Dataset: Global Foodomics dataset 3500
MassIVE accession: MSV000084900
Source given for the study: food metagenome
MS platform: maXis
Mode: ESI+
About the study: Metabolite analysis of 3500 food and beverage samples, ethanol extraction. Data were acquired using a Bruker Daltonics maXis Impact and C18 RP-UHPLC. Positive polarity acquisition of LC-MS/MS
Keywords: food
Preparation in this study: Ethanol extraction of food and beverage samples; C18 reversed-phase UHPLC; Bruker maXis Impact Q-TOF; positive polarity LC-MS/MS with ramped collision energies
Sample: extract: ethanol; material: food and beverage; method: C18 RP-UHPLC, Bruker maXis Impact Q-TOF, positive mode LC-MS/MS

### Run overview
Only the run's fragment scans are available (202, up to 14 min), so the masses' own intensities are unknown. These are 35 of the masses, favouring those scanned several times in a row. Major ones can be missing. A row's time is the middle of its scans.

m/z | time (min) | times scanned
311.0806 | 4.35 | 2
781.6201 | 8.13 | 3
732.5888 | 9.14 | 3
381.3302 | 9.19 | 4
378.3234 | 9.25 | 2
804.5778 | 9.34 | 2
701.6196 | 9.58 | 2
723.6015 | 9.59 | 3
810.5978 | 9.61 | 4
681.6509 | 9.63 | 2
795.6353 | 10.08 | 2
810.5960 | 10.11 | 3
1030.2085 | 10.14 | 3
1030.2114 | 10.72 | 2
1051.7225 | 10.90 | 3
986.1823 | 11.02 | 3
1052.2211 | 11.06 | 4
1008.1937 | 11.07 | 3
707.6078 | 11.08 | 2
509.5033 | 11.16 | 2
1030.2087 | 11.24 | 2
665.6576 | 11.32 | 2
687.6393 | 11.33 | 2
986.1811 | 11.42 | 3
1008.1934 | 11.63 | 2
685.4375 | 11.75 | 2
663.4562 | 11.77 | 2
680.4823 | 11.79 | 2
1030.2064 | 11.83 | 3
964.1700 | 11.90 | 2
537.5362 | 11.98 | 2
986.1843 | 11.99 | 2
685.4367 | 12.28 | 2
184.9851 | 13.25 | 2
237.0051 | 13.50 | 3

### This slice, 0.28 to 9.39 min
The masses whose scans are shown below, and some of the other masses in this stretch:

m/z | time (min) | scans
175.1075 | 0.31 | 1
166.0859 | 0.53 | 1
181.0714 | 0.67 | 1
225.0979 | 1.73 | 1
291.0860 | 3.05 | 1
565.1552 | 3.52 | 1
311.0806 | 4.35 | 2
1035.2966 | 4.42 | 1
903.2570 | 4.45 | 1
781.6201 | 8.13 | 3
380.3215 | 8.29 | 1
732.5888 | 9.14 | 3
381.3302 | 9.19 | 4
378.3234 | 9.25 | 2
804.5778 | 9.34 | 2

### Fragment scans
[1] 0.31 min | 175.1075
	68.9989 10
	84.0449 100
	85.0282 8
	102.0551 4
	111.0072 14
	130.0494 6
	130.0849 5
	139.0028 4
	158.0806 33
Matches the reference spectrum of Theanine. Formula C7H14N2O3, ion [M+H]+, structure CCN=C(O)CCC(N)C(=O)O. (Carboxylic acids and derivatives).
Fragment ions:
158.0806 C7H12NO3+ loss of NH3
130.0849 C6H12NO2+ loss of CH3NO
130.0494 C5H8NO3+ loss of C2H7N
102.0551 C4H8NO2+ from *CCC(N)C(=O)O
85.0282 C4H5O2+ loss of C3H10N2O
84.0449 C4H6NO+ loss of C3H9NO2

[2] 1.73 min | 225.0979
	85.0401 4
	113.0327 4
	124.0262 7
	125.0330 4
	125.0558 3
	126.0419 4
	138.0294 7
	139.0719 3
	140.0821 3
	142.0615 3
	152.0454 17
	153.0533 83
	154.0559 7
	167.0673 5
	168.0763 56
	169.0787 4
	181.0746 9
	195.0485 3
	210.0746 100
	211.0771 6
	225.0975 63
Likely formula C9H12N4O3 ([M+H]+, ion C9H13N4O3+). Likely class: Imidazopyrimidines.
Fragment ions:
225.0975 C9H13N4O3+ precursor
210.0746 C8H10N4O3+•
168.0763 C7H10N3O2+ loss of C2H3NO
152.0454 C6H6N3O2+ loss of C3H7NO
138.0294 C5H4N3O2+ loss of C4H9NO

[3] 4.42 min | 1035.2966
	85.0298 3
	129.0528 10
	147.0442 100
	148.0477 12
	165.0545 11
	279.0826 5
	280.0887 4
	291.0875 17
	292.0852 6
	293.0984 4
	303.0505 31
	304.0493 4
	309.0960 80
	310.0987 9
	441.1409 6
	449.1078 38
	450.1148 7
The ion is C47H55O26+. Likely class: Flavonoids.
Fragment ions:
449.1078 C21H21O11+
309.0960 C15H17O7+
303.0505 C15H11O7+
291.0875 C15H15O6+
165.0545 C9H9O3+
147.0442 C9H7O2+

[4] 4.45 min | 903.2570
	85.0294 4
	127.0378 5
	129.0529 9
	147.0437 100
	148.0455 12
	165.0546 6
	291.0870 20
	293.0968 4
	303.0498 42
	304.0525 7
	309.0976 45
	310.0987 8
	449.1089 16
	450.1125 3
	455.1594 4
The ion is C42H47O22+. Likely class: Flavonoids.
Fragment ions:
449.1089 C21H21O11+
309.0976 C15H17O7+
303.0498 C15H11O7+
293.0968 C22H13O+
291.0870 C15H15O6+
165.0546 C9H9O3+
147.0437 C9H7O2+
127.0378 C6H7O3+
85.0294 C4H5O2+

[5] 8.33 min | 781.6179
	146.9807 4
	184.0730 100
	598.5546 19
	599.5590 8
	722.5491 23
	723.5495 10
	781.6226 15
The ion is C43H87N2NaO6P+. Likely class: Sphingolipids.
Fragment ions:
781.6226 C43H87N2NaO6P+ precursor
722.5491 C40H78NNaO6P+ loss of C3H9N

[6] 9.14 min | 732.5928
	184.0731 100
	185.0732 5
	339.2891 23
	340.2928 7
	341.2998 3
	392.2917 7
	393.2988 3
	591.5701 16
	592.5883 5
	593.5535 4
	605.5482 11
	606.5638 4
The ion is C41H83NO7P+. Likely class: Glycerophospholipids.
Fragment ions:
605.5482 C39H73O4+
591.5701 C39H75O3+
339.2891 C21H39O3+
184.0731 C5H15NO4P+

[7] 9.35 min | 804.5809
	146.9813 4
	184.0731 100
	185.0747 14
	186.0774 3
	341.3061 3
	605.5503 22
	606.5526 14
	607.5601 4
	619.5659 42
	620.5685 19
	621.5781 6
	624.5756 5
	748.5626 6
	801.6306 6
Likely formula C43H82NO10P ([M+H]+, ion C43H83NO10P+). Likely class: Glycerophospholipids.
Fragment ions:
621.5781 C40H77O4+
619.5659 C40H75O4+
606.5526 C35H77NO4P+
605.5503 C39H73O4+
184.0731 C5H15NO4P+

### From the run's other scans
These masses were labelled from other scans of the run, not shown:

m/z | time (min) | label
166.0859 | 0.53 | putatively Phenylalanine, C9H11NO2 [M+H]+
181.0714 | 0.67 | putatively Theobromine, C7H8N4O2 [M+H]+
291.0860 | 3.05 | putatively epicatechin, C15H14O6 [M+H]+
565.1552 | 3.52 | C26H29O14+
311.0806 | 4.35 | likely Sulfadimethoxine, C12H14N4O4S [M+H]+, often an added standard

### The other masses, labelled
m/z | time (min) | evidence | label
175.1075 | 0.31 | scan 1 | putatively Theanine, C7H14N2O3 [M+H]+
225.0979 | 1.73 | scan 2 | probably C9H12N4O3 [M+H]+
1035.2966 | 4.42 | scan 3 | C47H55O26+
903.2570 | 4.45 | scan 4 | C42H47O22+
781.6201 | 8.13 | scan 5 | C43H87N2NaO6P+
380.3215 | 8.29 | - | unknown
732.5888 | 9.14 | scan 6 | C41H83NO7P+
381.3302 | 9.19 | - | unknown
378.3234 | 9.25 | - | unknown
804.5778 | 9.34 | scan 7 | probably C43H82NO10P [M+H]+